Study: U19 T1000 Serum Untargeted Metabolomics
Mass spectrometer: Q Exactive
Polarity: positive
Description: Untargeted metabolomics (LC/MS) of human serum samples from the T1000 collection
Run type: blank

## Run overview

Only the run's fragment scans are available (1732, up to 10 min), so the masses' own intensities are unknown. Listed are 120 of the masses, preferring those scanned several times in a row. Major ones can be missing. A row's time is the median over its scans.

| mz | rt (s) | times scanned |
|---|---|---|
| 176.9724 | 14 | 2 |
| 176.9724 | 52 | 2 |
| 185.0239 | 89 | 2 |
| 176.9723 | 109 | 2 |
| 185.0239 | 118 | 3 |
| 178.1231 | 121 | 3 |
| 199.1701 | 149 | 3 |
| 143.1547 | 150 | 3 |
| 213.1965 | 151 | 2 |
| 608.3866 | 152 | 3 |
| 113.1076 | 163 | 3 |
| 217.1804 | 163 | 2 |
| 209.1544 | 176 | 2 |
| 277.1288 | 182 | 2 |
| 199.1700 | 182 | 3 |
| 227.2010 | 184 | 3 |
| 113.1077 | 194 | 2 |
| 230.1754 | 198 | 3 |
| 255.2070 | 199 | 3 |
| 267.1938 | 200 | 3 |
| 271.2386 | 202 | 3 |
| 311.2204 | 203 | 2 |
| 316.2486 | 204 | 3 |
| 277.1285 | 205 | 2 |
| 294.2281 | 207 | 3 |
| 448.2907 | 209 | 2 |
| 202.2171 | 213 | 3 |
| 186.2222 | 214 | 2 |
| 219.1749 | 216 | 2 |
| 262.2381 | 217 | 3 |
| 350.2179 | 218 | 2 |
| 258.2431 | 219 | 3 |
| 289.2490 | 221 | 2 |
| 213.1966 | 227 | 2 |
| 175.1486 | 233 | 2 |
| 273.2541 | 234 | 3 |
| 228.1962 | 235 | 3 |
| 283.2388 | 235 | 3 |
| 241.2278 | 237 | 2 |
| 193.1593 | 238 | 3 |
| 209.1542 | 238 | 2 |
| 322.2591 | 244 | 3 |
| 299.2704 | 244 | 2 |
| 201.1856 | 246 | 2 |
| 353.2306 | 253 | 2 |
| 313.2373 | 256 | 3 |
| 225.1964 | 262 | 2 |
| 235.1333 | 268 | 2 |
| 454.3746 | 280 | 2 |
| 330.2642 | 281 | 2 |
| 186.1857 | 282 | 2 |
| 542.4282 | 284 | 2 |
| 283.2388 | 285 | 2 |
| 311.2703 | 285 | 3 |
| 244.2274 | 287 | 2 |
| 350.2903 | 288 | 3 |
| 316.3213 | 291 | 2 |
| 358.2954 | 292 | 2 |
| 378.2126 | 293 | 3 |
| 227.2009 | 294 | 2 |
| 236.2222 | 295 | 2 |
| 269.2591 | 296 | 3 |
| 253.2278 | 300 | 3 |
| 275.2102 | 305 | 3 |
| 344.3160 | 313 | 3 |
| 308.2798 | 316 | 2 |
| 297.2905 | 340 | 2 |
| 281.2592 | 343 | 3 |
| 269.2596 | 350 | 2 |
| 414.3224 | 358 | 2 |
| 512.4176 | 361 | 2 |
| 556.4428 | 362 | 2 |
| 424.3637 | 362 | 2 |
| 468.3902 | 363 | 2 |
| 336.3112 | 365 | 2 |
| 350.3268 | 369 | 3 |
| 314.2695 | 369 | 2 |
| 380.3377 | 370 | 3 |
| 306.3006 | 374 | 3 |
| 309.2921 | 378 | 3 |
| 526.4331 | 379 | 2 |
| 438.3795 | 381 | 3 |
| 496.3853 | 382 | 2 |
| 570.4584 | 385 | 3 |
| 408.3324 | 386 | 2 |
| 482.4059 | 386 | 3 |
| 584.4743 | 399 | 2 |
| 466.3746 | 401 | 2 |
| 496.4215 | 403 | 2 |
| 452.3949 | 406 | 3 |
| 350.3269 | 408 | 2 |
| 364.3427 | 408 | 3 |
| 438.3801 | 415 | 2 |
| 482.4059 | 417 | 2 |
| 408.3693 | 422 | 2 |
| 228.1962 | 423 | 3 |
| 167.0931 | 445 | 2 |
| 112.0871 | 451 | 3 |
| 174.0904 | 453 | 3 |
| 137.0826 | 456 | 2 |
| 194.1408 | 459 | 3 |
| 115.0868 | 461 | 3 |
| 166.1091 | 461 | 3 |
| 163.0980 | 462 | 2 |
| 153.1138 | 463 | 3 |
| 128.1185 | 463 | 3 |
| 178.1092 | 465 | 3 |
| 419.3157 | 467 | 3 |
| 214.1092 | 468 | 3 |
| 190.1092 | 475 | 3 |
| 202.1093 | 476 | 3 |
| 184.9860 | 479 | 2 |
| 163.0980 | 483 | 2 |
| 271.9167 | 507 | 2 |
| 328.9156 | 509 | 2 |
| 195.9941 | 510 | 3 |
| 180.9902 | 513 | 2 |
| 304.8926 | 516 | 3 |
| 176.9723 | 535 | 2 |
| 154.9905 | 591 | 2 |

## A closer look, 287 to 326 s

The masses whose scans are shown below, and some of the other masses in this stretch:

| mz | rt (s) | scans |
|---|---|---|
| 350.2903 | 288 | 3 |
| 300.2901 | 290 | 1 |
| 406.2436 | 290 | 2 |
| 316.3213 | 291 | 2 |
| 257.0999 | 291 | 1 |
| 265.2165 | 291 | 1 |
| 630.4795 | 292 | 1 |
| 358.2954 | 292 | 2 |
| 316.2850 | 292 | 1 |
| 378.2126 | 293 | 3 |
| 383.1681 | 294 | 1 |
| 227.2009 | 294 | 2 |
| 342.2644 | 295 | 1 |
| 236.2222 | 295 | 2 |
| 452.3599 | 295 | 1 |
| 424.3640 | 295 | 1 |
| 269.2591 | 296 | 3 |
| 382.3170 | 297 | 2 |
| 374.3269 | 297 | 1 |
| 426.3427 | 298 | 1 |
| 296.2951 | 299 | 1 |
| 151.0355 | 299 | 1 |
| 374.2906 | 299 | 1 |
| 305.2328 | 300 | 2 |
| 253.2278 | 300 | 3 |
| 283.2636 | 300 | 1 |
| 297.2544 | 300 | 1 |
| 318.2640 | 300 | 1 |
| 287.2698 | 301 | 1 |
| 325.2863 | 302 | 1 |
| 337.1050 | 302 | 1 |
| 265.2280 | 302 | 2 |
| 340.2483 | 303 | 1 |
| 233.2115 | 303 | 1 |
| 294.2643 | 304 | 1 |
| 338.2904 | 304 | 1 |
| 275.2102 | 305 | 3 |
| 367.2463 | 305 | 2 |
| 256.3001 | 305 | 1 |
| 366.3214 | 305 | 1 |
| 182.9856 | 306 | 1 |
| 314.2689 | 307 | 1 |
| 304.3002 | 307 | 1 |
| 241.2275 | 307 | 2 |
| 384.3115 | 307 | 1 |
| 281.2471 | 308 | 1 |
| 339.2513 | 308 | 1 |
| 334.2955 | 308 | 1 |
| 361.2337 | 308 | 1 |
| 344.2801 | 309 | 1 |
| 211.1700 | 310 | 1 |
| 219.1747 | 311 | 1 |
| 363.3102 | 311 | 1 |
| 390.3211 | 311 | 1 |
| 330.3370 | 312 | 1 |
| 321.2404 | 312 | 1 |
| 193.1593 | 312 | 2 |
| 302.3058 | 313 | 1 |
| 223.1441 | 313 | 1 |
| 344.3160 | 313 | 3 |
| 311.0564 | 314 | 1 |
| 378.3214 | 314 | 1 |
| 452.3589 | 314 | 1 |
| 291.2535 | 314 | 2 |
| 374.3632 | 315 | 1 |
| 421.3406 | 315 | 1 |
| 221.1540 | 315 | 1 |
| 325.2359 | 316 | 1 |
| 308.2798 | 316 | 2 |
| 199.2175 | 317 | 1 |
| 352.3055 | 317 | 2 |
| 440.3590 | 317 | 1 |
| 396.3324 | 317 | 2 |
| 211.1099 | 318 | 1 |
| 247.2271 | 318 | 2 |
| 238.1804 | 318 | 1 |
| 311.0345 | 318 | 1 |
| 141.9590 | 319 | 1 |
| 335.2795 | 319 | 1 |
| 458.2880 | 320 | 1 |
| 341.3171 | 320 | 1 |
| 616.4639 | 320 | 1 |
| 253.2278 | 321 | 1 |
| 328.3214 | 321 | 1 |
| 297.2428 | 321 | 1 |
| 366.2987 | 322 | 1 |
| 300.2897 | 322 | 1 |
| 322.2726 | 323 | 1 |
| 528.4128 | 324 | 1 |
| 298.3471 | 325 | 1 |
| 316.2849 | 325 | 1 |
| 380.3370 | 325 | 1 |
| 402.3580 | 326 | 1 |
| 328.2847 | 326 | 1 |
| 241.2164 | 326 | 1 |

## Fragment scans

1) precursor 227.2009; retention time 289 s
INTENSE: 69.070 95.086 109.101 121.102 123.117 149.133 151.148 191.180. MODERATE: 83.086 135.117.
Composition C14H27O2+; not identified further. (p = 1.00).
Peak formulas, by exact mass:
- 69.070 = C5H9+ (C9H18O2 lost)
- 83.086 = C6H11+ (C8H16O2 lost)
- 95.086 = C7H11+ (C7H16O2 lost)
- 109.101 = C8H13+ (C6H14O2 lost)
- 149.133 = C11H17+
- 151.148 = C11H19+ (C3H8O2 lost)
- 191.180 = C14H23+ (2 H2O lost)

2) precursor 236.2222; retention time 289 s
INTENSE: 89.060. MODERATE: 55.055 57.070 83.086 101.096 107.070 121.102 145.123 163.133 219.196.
Likely 1-[2-(2-butoxyethoxy)ethoxy]butane, CCCCOCCOCCOCCCC (C12H26O3, [M+NH4]+). (p = 0.74).
Peak formulas, by exact mass:
- 55.055 = C4H7+
- 57.070 = C4H9+ (*CCCC)
- 83.086 = C6H11+
- 101.096 = C6H13O+ (*CCOCCCC)
- 107.070 = C4H11O3+ (C8H19N lost)
- 163.133 = C8H19O3+ (*OCCOCCOCCCC)
- 219.196 = C12H27O3+ (NH3 lost)
Chance of each structure for C12H26O3 [M+NH4]+:
- 74% 1-[2-(2-butoxyethoxy)ethoxy]butane, CCCCOCCOCCOCCCC
- 26% not listed

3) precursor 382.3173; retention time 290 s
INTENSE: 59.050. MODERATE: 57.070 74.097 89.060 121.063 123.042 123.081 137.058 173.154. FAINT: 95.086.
Ion C19H44NO6+, likely [M+NH4]+ of C19H40O6; structure open. This scan alone may not settle the call. (p = 0.85).
Peak formulas, by exact mass:
- 57.070 = C4H9+
- 59.050 = C3H7O+
- 89.060 = C4H9O2+
- 95.086 = C7H11+
- 123.081 = C8H11O+
- 173.154 = C10H21O2+
Chance of each structure for C19H40O6 [M+NH4]+:
- 10% 5,8,11,14-tetramethyl-4,7,10,13,16-pentaoxaicosan-2-ol, CCCCOCC(C)OCC(C)OCC(C)OCC(C)OCC(C)O
- 8% CCCCOC(C)COC(C)COC(C)COC(C)COC(C)CO
- 4% CC(C)COC(C)COC(C)COC(C)COC(C)COC(C)CO
- 78% not listed

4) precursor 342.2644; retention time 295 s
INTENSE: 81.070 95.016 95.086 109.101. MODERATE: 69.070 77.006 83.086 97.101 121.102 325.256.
Composition C19H36NO4+; not identified further. (p = 0.99).
Peak formulas, by exact mass:
- 69.070 = C5H9+
- 81.070 = C6H9+
- 83.086 = C6H11+
- 95.086 = C7H11+
- 97.101 = C7H13+
- 109.101 = C8H13+

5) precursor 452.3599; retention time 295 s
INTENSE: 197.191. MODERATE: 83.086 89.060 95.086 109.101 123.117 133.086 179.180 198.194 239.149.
Ion C23H50NO7+, likely [M+NH4]+ of C23H46O7; structure open. (p = 0.91).
Peak formulas, by exact mass:
- 83.086 = C6H11+
- 89.060 = C4H9O2+
- 95.086 = C7H11+
- 109.101 = C8H13+
- 133.086 = C6H13O3+
- 179.180 = C13H23+
- 197.191 = C13H25O+
- 239.149 = C10H23O6+

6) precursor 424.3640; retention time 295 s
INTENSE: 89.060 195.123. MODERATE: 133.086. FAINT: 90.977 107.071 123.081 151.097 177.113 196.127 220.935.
Ion C22H50NO6+, likely [M+NH4]+ of C22H46O6; structure open. (p = 0.88).
Peak formulas, by exact mass:
- 107.071 = C4H11O3+
- 123.081 = C8H11O+
- 151.097 = C6H15O4+
- 195.123 = C8H19O5+

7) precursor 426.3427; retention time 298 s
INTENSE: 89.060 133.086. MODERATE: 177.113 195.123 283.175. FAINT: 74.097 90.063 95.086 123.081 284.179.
Ion C21H48NO7+, likely [M+NH4]+ of C21H44O7; structure open. (p = 0.91). Class: Organooxygen compounds.
Peak formulas, by exact mass:
- 89.060 = C4H9O2+
- 95.086 = C7H11+
- 123.081 = C8H11O+
- 133.086 = C6H13O3+
- 177.113 = C8H17O4+
- 195.123 = C8H19O5+
- 283.175 = C12H27O7+ (C9H21N lost)
Chance of each structure for C21H44O7 [M+NH4]+:
- 7% CCCCCCC(CC)OCCOCCOCCOCCOCCOCCO
- 6% CCCCCCCC(C)OCCOCCOCCOCCOCCOCCO (in silico)
- 5% CCCCCCCCCOCCOCCOCCOCCOCCOCCO
- 4% CCCCC(CCCC)OCCOCCOCCOCCOCCOCCO (in silico)
- 3% CCCCCC(CCC)OCCOCCOCCOCCOCCOCCO
- 75% not listed

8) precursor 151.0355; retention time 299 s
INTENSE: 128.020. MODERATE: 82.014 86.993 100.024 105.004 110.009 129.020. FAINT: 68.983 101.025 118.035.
Likely magnesium adduct ion: MgC5H7N2O2+. (p = 0.79)

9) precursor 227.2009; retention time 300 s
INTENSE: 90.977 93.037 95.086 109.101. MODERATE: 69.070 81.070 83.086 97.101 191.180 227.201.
Ion C14H27O2+, likely [M+H]+ of C14H26O2; structure open. (p = 0.94).
Peak formulas, by exact mass:
- 69.070 = C5H9+ (C9H18O2 lost)
- 81.070 = C6H9+ (C8H18O2 lost)
- 83.086 = C6H11+ (C8H16O2 lost)
- 95.086 = C7H11+ (C7H16O2 lost)
- 97.101 = C7H13+ (C7H14O2 lost)
- 109.101 = C8H13+ (C6H14O2 lost)
- 191.180 = C14H23+ (2 H2O lost)
- 227.201 = C14H27O2+ precursor

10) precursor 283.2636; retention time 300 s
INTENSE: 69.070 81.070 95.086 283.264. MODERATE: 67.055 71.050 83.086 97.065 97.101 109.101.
Ion C18H35O2+, likely [M+H]+ of C18H34O2; structure open. (p = 0.78).
Peak formulas, by exact mass:
- 67.055 = C5H7+
- 69.070 = C5H9+
- 71.050 = C4H7O+
- 81.070 = C6H9+
- 83.086 = C6H11+
- 95.086 = C7H11+ (C11H24O2 lost)
- 97.065 = C6H9O+ (C12H26O lost)
- 97.101 = C7H13+ (C11H22O2 lost)
- 109.101 = C8H13+ (C10H22O2 lost)
- 283.264 = C18H35O2+ precursor

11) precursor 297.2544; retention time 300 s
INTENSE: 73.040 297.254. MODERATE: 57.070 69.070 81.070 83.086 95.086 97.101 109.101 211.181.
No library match. Candidate ion formulas, none certain: C17H33N2O2+ 0.94. Under C17H33N2O2+: assigned ions: 211.181 C12H23N2O+, 109.101 C8H13+, 97.101 C7H13+, 95.086 C7H11+, 83.086 C6H11+, 81.070 C6H9+, 73.040 C2H5N2O+, 69.070 C5H9+, 57.070 C4H9+.

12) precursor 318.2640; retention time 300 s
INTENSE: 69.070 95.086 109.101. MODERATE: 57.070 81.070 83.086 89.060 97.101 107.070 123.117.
Composition C17H36NO4+; not identified further. (p = 0.98).
Peak formulas, by exact mass:
- 57.070 = C4H9+
- 69.070 = C5H9+
- 81.070 = C6H9+
- 83.086 = C6H11+
- 95.086 = C7H11+
- 97.101 = C7H13+
- 107.070 = C4H11O3+
- 109.101 = C8H13+

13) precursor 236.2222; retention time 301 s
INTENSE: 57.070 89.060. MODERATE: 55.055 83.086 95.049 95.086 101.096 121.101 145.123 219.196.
Likely 1-[2-(2-butoxyethoxy)ethoxy]butane, CCCCOCCOCCOCCCC (C12H26O3, [M+NH4]+). (p = 0.72).
Peak formulas, by exact mass:
- 55.055 = C4H7+
- 57.070 = C4H9+ (*CCCC)
- 83.086 = C6H11+
- 95.086 = C7H11+
- 101.096 = C6H13O+ (*CCOCCCC)
- 219.196 = C12H27O3+ (NH3 lost)
Chance of each structure for C12H26O3 [M+NH4]+:
- 72% 1-[2-(2-butoxyethoxy)ethoxy]butane, CCCCOCCOCCOCCCC
- 28% not listed

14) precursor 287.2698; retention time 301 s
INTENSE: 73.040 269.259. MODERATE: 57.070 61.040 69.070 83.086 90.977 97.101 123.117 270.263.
Ion C16H35N2O2+, likely [M+H]+ of C16H34N2O2; structure open. (p = 0.81).
Peak formulas, by exact mass:
- 57.070 = C4H9+
- 69.070 = C5H9+
- 73.040 = C2H5N2O+
- 83.086 = C6H11+
- 97.101 = C7H13+ (C9H22N2O2 lost)
- 269.259 = C16H33N2O+ (H2O lost)

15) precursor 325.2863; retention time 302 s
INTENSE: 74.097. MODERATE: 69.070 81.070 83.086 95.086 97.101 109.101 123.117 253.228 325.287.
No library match. Candidate ion formulas, none certain: C19H37N2O2+ 0.71. Under C19H37N2O2+: fragment formulas: 253.228 C15H29N2O+, 109.101 C8H13+, 97.101 C7H13+, 95.086 C7H11+, 83.086 C6H11+, 81.070 C6H9+, 74.097 C4H12N+, 69.070 C5H9+.

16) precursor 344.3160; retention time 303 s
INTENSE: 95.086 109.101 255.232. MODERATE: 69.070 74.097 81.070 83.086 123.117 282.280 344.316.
Tentative composition C20H42NO3+. (p = 0.83).
Peak formulas, by exact mass:
- 69.070 = C5H9+
- 74.097 = C4H12N+
- 81.070 = C6H9+
- 83.086 = C6H11+
- 95.086 = C7H11+
- 109.101 = C8H13+
- 255.232 = C16H31O2+ (C4H11NO lost)
- 282.280 = C18H36NO+ (C2H6O2 lost)
- 344.316 = C20H42NO3+ precursor

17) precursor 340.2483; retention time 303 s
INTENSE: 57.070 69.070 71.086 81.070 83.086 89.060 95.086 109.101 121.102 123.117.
Precursor ion composition C19H34NO4+; no structure assigned.
Peak formulas, by exact mass:
- 57.070 = C4H9+
- 69.070 = C5H9+
- 71.086 = C5H11+
- 81.070 = C6H9+
- 83.086 = C6H11+
- 95.086 = C7H11+
- 109.101 = C8H13+

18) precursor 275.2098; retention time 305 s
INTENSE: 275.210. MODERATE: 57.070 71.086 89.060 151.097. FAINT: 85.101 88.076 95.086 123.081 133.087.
Tentative composition C15H28N2NaO+. Another ion of the same compound would help confirm this. (p = 0.78).
Peak formulas, by exact mass:
- 57.070 = C4H9+
- 71.086 = C5H11+
- 85.101 = C6H13+ (C9H15N2NaO lost)
- 88.076 = C4H10NO+ (C11H18NNa lost)
- 95.086 = C7H11+ (C8H17N2NaO lost)
- 123.081 = C8H11O+ (C7H17N2Na lost)
- 275.210 = C15H28N2NaO+ precursor

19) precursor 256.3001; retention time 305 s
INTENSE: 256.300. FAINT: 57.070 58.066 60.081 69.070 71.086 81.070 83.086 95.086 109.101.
Composition C17H38N+; not identified further. (p = 1.00).
Peak formulas, by exact mass:
- 57.070 = C4H9+ (C13H29N lost)
- 69.070 = C5H9+
- 71.086 = C5H11+ (C12H27N lost)
- 83.086 = C6H11+
- 256.300 = C17H38N+ precursor

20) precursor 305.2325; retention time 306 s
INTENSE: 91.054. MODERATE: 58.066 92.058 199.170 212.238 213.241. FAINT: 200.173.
[M+H]+ of C16H32O5; a weak lead is 2-[2-(2-hydroxyethoxy)ethoxy]ethyl decanoate, CCCCCCCCCC(=O)OCCOCCOCCO or something close to it. (p = 0.51).
Peak formulas, by exact mass:
- 91.054 = C7H7+
- 199.170 = C12H23O2+ (C4H10O3 lost)
Chance of each structure for C16H32O5 [M+H]+:
- 40% 2-[2-(2-hydroxyethoxy)ethoxy]ethyl decanoate, CCCCCCCCCC(=O)OCCOCCOCCO
- 60% not listed

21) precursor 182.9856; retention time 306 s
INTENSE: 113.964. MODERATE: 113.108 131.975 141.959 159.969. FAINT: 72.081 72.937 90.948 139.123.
Reads as inorganic or metal-containing ion. (p = 0.80)

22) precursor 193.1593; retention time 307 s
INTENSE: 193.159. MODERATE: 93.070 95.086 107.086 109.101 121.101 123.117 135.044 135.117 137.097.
Tentative composition C13H21O+. (p = 0.82).
Peak formulas, by exact mass:
- 93.070 = C7H9+ (C6H12O lost)
- 95.086 = C7H11+ (C6H10O lost)
- 107.086 = C8H11+ (C5H10O lost)
- 109.101 = C8H13+ (C5H8O lost)
- 135.117 = C10H15+ (C3H6O lost)
- 137.097 = C9H13O+ (C4H8 lost)
- 193.159 = C13H21O+ precursor

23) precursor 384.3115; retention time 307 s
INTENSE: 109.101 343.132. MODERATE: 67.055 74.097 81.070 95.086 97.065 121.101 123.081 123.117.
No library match. No confident formula. Small ions: 123.081 C8H11O+, 109.101 C8H13+, 97.065 C6H9O+, 95.086 C7H11+, 81.070 C6H9+, 74.097 C4H12N+, 67.055 C5H7+.

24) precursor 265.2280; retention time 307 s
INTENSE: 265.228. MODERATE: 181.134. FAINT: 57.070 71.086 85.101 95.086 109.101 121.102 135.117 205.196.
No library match. Candidate ion formulas, none certain: C16H29N2O+ 0.68. The first would be C16H28N2O as [M+H]+. Under C16H29N2O+: fragment formulas: 205.196 C15H25+, 181.134 C10H17N2O+, 135.117 C10H15+, 109.101 C8H13+, 95.086 C7H11+, 85.101 C6H13+, 71.086 C5H11+, 57.070 C4H9+.

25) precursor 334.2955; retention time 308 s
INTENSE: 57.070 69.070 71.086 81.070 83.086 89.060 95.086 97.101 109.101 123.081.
Likely 9,10-Dihydroxystearic acid, CCCCCCCCC(O)C(O)CCCCCCCC(=O)O or a close isomer (C18H36O4, [M+NH4]+). (p = 0.87).
Peak formulas, by exact mass:
- 57.070 = C4H9+
- 69.070 = C5H9+
- 71.086 = C5H11+
- 81.070 = C6H9+
- 83.086 = C6H11+
- 95.086 = C7H11+
- 97.101 = C7H13+
- 109.101 = C8H13+
- 123.081 = C8H11O+
Chance of each structure for C18H36O4 [M+NH4]+:
- 47% 9,10-Dihydroxystearic acid, CCCCCCCCC(O)C(O)CCCCCCCC(=O)O
- 5% 9,18-dihydroxyoctadecanoic acid, O=C(O)CCCCCCCC(O)CCCCCCCCCO
- 4% 10,11-dihydroxy stearic acid, CCCCCCCC(O)C(O)CCCCCCCCC(=O)O
- 4% 10,18-dihydroxyoctadecanoic acid, O=C(O)CCCCCCCCC(O)CCCCCCCCO
- 3% 8,10-dihydroxyoctadecanoic acid, CCCCCCCCC(O)CC(O)CCCCCCC(=O)O
- 37% not listed

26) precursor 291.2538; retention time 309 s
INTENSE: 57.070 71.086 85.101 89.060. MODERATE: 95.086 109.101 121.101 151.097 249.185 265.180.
[M+H]+ of C16H34O4; a weak lead is 2-[2-(2-decoxyethoxy)ethoxy]ethanol, CCCCCCCCCCOCCOCCOCCO or something close to it. (p = 0.51). Class: Organooxygen compounds.
Peak formulas, by exact mass:
- 57.070 = C4H9+
- 71.086 = C5H11+
- 85.101 = C6H13+
- 95.086 = C7H11+
- 109.101 = C8H13+
- 151.097 = C6H15O4+ (C10H20 lost)
Chance of each structure for C16H34O4 [M+H]+:
- 43% 2-[2-(2-decoxyethoxy)ethoxy]ethanol, CCCCCCCCCCOCCOCCOCCO
- 57% not listed

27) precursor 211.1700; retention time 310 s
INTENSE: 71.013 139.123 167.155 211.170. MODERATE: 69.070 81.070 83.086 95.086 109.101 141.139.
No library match. No confident formula. Small ions: 167.155 C10H19N2+, 141.139 C8H17N2+, 139.123 C8H15N2+, 109.101 C8H13+, 95.086 C7H11+, 83.086 C6H11+, 81.070 C6H9+, 71.013 C3H3O2+, 69.070 C5H9+.

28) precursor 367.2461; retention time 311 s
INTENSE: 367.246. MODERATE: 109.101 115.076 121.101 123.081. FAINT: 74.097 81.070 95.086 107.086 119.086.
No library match. No confident formula. Small ions: 123.081 C8H11O+, 119.086 C9H11+, 115.076 C6H11O2+, 109.101 C8H13+, 107.086 C8H11+, 95.086 C7H11+, 81.070 C6H9+, 74.097 C4H12N+.

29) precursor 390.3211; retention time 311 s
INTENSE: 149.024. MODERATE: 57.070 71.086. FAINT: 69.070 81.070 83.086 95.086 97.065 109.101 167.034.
Ion C21H44NO5+, likely [M+NH4]+ of C21H40O5; structure open.

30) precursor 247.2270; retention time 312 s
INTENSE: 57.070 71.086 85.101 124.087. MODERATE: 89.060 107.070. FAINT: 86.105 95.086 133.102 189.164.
[M+H]+ of C14H30O3; a weak lead is 2-(2-decoxyethoxy)ethanol, CCCCCCCCCCOCCOCCO or something close to it. (p = 0.54). Class: Organooxygen compounds.
Peak formulas, by exact mass:
- 57.070 = C4H9+ (C10H22O3 lost)
- 71.086 = C5H11+ (C9H20O3 lost)
- 85.101 = C6H13+ (C8H18O3 lost)
- 95.086 = C7H11+
- 107.070 = C4H11O3+ (C10H20 lost)

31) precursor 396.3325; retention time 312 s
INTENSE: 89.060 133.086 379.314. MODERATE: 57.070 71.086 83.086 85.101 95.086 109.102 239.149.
[M+NH4]+ of C20H42O6; a weak lead is 2-[2-[2-[2-(2-decoxyethoxy)ethoxy]ethoxy]ethoxy]ethanol, CCCCCCCCCCOCCOCCOCCOCCOCCO or something close to it. (p = 0.51).
Peak formulas, by exact mass:
- 57.070 = C4H9+
- 71.086 = C5H11+
- 83.086 = C6H11+
- 85.101 = C6H13+
- 89.060 = C4H9O2+
- 95.086 = C7H11+
- 109.102 = C8H13+
- 133.086 = C6H13O3+
- 239.149 = C10H23O6+ (C10H23N lost)
Chance of each structure for C20H42O6 [M+NH4]+:
- 42% 2-[2-[2-[2-(2-decoxyethoxy)ethoxy]ethoxy]ethoxy]ethanol, CCCCCCCCCCOCCOCCOCCOCCOCCO
- 3% CCCCCCC(C)CCOCCOCCOCCOCCOCCO
- 55% not listed

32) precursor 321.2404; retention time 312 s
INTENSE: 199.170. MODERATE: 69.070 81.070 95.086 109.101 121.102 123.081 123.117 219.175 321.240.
Ion C18H34NaO3+, likely [M+Na]+ of C18H34O3; structure open. (p = 0.75).
Peak formulas, by exact mass:
- 69.070 = C5H9+
- 81.070 = C6H9+
- 95.086 = C7H11+
- 109.101 = C8H13+
- 123.081 = C8H11O+
- 199.170 = C12H23O2+ (C6H11NaO lost)
- 219.175 = C15H23O+
- 321.240 = C18H34NaO3+ precursor

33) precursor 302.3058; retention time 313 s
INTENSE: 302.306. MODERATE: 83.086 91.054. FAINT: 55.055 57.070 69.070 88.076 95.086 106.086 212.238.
Composition C18H40NO2+; not identified further. (p = 0.93).
Peak formulas, by exact mass:
- 55.055 = C4H7+
- 57.070 = C4H9+
- 69.070 = C5H9+
- 83.086 = C6H11+
- 95.086 = C7H11+
- 212.238 = C14H30N+ (C4H10O2 lost)
- 302.306 = C18H40NO2+ precursor

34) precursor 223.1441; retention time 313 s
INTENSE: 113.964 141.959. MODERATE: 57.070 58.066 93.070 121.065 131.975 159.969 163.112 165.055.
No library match. No confident formula. Small ions: 163.112 C11H15O+, 121.065 C8H9O+, 93.070 C7H9+, 58.066 C3H8N+, 57.070 C4H9+.

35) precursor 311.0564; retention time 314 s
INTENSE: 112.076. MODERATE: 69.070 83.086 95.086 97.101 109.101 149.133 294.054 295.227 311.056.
Tentative composition C12H16NaO6S+. (p = 0.67).
Peak formulas, by exact mass:
- 69.070 = C5H9+
- 83.086 = C6H11+
- 95.086 = C7H11+
- 97.101 = C7H13+
- 109.101 = C8H13+
- 294.054 = C12H15NaO5S+•
- 311.056 = C12H16NaO6S+ precursor
Chance of each structure for C12H16O6S [M+Na]+:
- 46% protiofate, CCCOC(=O)c1sc(C(=O)OCCC)c(O)c1O
- 54% not listed

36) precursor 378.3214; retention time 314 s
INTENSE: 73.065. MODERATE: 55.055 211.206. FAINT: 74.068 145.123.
Ion C20H44NO5+, likely [M+NH4]+ of C20H40O5; structure open. (p = 0.88).
Peak formulas, by exact mass:
- 55.055 = C4H7+
- 73.065 = C4H9O+
- 145.123 = C8H17O2+

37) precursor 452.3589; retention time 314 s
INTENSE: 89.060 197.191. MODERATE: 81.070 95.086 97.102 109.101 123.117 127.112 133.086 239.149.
Ion C23H50NO7+, likely [M+NH4]+ of C23H46O7; structure open. (p = 0.90).
Peak formulas, by exact mass:
- 81.070 = C6H9+
- 89.060 = C4H9O2+
- 95.086 = C7H11+
- 97.102 = C7H13+
- 109.101 = C8H13+
- 127.112 = C8H15O+
- 133.086 = C6H13O3+
- 197.191 = C13H25O+
- 239.149 = C10H23O6+

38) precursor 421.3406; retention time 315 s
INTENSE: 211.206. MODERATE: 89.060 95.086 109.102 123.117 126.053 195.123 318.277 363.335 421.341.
Ion C23H46N2NaO3+, likely [M+Na]+ of C23H46N2O3; structure open. This scan alone may not settle the call. (p = 0.74).
Peak formulas, by exact mass:
- 95.086 = C7H11+
- 109.102 = C8H13+
- 126.053 = C4H9NNaO2+
- 211.206 = C14H27O+
- 318.277 = C19H37NNaO+ (C4H9NO2 lost)
- 363.335 = C21H44N2NaO+ (C2H2O2 lost)
- 421.341 = C23H46N2NaO3+ precursor
Chance of each structure for C23H46N2O3 [M+Na]+:
- 38% pendecamaine, CCCCCCCCCCCCCCCC(=O)NCCC[N+](C)(C)CC(=O)[O-]
- 5% CCCCCCCCC(CCCCCC)C([O-])=NCCC[N+](C)(C)CC(=O)O
- 57% not listed

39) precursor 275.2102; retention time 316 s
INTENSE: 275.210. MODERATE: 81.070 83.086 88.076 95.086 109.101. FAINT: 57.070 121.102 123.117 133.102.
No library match. No confident formula. Small ions: 133.102 C10H13+, 109.101 C8H13+, 95.086 C7H11+, 88.076 C4H10NO+, 83.086 C6H11+, 81.070 C6H9+, 57.070 C4H9+.

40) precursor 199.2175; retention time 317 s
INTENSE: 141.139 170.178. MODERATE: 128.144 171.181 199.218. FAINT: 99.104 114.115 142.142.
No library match. Candidate ion formulas, none certain: C12H27N2+ 0.51. The first would be C12H26N2 as [M+H]+. Under C12H27N2+: peaks explained: 141.139 C8H17N2+, 128.144 C8H18N+.

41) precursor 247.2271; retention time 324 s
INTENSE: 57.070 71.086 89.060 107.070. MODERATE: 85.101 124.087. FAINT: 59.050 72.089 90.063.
[M+H]+ of C14H30O3; a weak lead is 2-(2-decoxyethoxy)ethanol, CCCCCCCCCCOCCOCCO or something close to it. (p = 0.69).
Peak formulas, by exact mass:
- 57.070 = C4H9+ (C10H22O3 lost)
- 59.050 = C3H7O+ (C11H24O2 lost)
- 71.086 = C5H11+ (C9H20O3 lost)
- 85.101 = C6H13+ (C8H18O3 lost)
- 107.070 = C4H11O3+ (C10H20 lost)

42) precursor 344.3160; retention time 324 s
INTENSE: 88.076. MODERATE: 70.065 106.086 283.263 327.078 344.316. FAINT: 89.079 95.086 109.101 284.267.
[M+H]+ of C20H41NO3; a weak lead is N,N-bis(2-hydroxyethyl)hexadecanamide, CCCCCCCCCCCCCCCC(=O)N(CCO)CCO or something close to it. (p = 0.64).
Peak formulas, by exact mass:
- 70.065 = C4H8N+
- 88.076 = C4H10NO+
- 95.086 = C7H11+
- 106.086 = C4H12NO2+
- 109.101 = C8H13+
- 283.263 = C18H35O2+ (C2H7NO lost)
- 344.316 = C20H42NO3+ precursor

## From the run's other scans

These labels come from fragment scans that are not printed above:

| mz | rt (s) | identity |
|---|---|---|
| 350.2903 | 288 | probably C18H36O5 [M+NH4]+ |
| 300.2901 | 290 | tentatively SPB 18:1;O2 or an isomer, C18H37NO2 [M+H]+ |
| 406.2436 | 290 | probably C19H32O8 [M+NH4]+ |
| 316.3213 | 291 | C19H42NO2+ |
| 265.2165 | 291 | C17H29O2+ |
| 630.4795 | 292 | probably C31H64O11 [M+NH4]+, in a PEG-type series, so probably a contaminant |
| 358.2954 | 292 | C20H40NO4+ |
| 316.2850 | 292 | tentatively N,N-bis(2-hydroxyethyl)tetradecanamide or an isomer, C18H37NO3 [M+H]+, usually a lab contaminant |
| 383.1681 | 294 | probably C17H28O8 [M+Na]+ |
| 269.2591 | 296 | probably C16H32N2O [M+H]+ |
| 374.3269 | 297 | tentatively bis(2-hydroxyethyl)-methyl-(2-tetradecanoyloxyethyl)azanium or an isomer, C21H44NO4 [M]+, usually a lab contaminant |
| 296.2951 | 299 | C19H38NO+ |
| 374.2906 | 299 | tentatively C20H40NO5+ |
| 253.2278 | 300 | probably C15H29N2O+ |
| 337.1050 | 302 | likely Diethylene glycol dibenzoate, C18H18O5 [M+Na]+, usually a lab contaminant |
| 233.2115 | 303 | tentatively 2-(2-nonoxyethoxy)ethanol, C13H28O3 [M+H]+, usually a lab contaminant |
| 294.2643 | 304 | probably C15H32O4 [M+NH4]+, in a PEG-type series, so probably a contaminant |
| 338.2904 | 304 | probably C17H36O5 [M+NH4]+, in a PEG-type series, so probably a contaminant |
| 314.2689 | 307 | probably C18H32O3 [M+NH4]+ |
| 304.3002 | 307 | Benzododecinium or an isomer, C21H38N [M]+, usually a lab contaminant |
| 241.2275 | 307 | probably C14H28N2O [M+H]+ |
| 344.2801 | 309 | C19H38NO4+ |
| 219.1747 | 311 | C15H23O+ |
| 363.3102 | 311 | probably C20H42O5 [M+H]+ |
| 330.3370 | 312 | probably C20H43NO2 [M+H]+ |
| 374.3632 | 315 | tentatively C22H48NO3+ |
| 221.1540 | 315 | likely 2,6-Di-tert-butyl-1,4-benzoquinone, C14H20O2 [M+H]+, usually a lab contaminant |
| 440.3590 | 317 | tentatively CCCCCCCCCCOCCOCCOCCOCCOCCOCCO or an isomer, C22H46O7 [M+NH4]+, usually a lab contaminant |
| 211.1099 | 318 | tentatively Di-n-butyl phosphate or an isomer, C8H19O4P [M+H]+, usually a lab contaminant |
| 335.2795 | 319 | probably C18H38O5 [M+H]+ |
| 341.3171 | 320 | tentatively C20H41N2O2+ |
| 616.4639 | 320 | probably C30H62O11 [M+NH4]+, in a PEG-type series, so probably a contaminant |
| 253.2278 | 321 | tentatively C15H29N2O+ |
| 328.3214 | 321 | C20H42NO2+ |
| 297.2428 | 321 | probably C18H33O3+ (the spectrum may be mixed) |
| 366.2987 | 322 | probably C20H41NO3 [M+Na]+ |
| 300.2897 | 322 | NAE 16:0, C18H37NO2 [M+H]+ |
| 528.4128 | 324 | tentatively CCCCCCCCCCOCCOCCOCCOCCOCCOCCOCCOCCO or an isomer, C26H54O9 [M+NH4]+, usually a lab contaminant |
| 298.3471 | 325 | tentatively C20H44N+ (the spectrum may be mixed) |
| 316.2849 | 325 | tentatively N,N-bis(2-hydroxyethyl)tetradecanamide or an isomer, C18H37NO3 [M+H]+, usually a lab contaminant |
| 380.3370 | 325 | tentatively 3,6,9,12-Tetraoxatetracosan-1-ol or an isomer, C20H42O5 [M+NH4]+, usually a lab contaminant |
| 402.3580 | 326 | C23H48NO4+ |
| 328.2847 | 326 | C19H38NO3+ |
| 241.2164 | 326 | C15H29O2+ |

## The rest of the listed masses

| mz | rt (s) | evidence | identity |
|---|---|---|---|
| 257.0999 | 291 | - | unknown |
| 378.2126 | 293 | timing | probably [M+NH4]+ of the molecule that gives 383.1681 (C17H28O8) |
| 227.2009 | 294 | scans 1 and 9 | probably C14H26O2 [M+H]+ |
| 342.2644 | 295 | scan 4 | C19H36NO4+ |
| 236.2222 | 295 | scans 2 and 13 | likely 1-[2-(2-butoxyethoxy)ethoxy]butane, C12H26O3 [M+NH4]+, usually a lab contaminant |
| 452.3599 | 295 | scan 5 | probably C23H46O7 [M+NH4]+ |
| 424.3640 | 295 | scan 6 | probably C22H46O6 [M+NH4]+ |
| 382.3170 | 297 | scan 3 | probably C19H40O6 [M+NH4]+, in a PEG-type series, so probably a contaminant |
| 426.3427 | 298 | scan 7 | probably C21H44O7 [M+NH4]+, in a PEG-type series, so probably a contaminant |
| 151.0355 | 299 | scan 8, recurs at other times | probably a magnesium adduct ion (perhaps background, or a peak's tail) |
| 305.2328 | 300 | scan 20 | tentatively 2-[2-(2-hydroxyethoxy)ethoxy]ethyl decanoate or an isomer, C16H32O5 [M+H]+, usually a lab contaminant |
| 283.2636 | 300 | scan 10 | probably C18H34O2 [M+H]+ |
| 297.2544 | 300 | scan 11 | unknown |
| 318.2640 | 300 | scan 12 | C17H36NO4+ |
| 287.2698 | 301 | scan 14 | probably C16H34N2O2 [M+H]+ |
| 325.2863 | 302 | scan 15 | unknown |
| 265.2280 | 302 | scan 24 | unknown |
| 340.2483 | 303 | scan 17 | C19H34NO4+ |
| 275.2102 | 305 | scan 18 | tentatively C15H28N2NaO+ |
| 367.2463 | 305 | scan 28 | unknown |
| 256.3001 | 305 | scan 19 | C17H38N+ |
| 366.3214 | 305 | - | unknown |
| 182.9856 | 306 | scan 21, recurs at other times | probably an inorganic or metal-containing ion (perhaps background, or a peak's tail) |
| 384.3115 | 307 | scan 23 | unknown |
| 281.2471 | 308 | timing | probably [M+H-2H2O]+ of the molecule that gives 334.2955 (likely 9,10-Dihydroxystearic acid or an isomer) |
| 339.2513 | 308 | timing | probably [M+Na]+ of the molecule that gives 334.2955 (likely 9,10-Dihydroxystearic acid or an isomer) |
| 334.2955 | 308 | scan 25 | likely 9,10-Dihydroxystearic acid or an isomer, C18H36O4 [M+NH4]+ |
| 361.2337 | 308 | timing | probably [M+2Na-H]+ of the molecule that gives 334.2955 (likely 9,10-Dihydroxystearic acid or an isomer) |
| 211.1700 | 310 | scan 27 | unknown |
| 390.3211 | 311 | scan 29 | probably C21H40O5 [M+NH4]+ |
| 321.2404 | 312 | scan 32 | probably C18H34O3 [M+Na]+ |
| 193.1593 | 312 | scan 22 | tentatively C13H21O+ |
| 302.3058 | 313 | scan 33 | C18H40NO2+ |
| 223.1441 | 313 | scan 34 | unknown |
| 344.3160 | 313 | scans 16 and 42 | tentatively N,N-bis(2-hydroxyethyl)hexadecanamide or an isomer, C20H41NO3 [M+H]+, usually a lab contaminant |
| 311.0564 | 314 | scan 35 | tentatively C12H16NaO6S+ |
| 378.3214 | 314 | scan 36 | probably C20H40O5 [M+NH4]+ |
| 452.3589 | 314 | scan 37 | probably C23H46O7 [M+NH4]+ |
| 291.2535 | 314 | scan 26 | tentatively 2-[2-(2-decoxyethoxy)ethoxy]ethanol or an isomer, C16H34O4 [M+H]+, usually a lab contaminant |
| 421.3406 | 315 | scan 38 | probably C23H46N2O3 [M+Na]+ |
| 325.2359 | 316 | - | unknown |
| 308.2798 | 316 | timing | probably [M+NH4]+ of the molecule that gives 291.2535 (tentatively 2-[2-(2-decoxyethoxy)ethoxy]ethanol or an isomer), usually a lab contaminant |
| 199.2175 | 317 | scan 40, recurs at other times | unknown (perhaps background, or a peak's tail) |
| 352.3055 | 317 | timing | probably [M+NH4]+ of the molecule that gives 335.2795 (C18H38O5) |
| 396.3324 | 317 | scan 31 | tentatively 2-[2-[2-[2-(2-decoxyethoxy)ethoxy]ethoxy]ethoxy]ethanol or an isomer, C20H42O6 [M+NH4]+, usually a lab contaminant |
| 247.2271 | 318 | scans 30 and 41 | tentatively 2-(2-decoxyethoxy)ethanol or an isomer, C14H30O3 [M+H]+, usually a lab contaminant |
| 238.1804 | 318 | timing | probably [M+NH4]+ of the molecule that gives 221.1540 (likely 2,6-Di-tert-butyl-1,4-benzoquinone), usually a lab contaminant |
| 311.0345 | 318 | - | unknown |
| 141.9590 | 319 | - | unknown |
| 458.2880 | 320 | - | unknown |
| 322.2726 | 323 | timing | probably [M+Na]+ of the molecule that gives 300.2897 (NAE 16:0) |

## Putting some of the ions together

- At 294 s, 2 masses probably come from one molecule, C17H28O8: 383.1681 [M+Na]+ and 378.2126 [M+NH4]+.
- At 308 s, 4 masses probably come from one molecule, likely 9,10-Dihydroxystearic acid or an isomer (C18H36O4): 334.2955 [M+NH4]+, 339.2513 [M+Na]+, 281.2471 [M+H-2H2O]+ and 361.2337 [M+2Na-H]+.
- At 314 s, 2 masses probably come from one molecule, tentatively 2-[2-(2-decoxyethoxy)ethoxy]ethanol or an isomer (C16H34O4), usually a lab contaminant: 291.2535 [M+H]+ and 308.2798 [M+NH4]+.
- At 315 s, 2 masses probably come from one molecule, likely 2,6-Di-tert-butyl-1,4-benzoquinone (C14H20O2), usually a lab contaminant: 221.1540 [M+H]+ and 238.1804 [M+NH4]+.
- At 319 s, 2 masses probably come from one molecule, C18H38O5: 335.2795 [M+H]+ and 352.3055 [M+NH4]+.
- At 322 s, 2 masses probably come from one molecule, NAE 16:0 (C18H37NO2): 300.2897 [M+H]+ and 322.2726 [M+Na]+.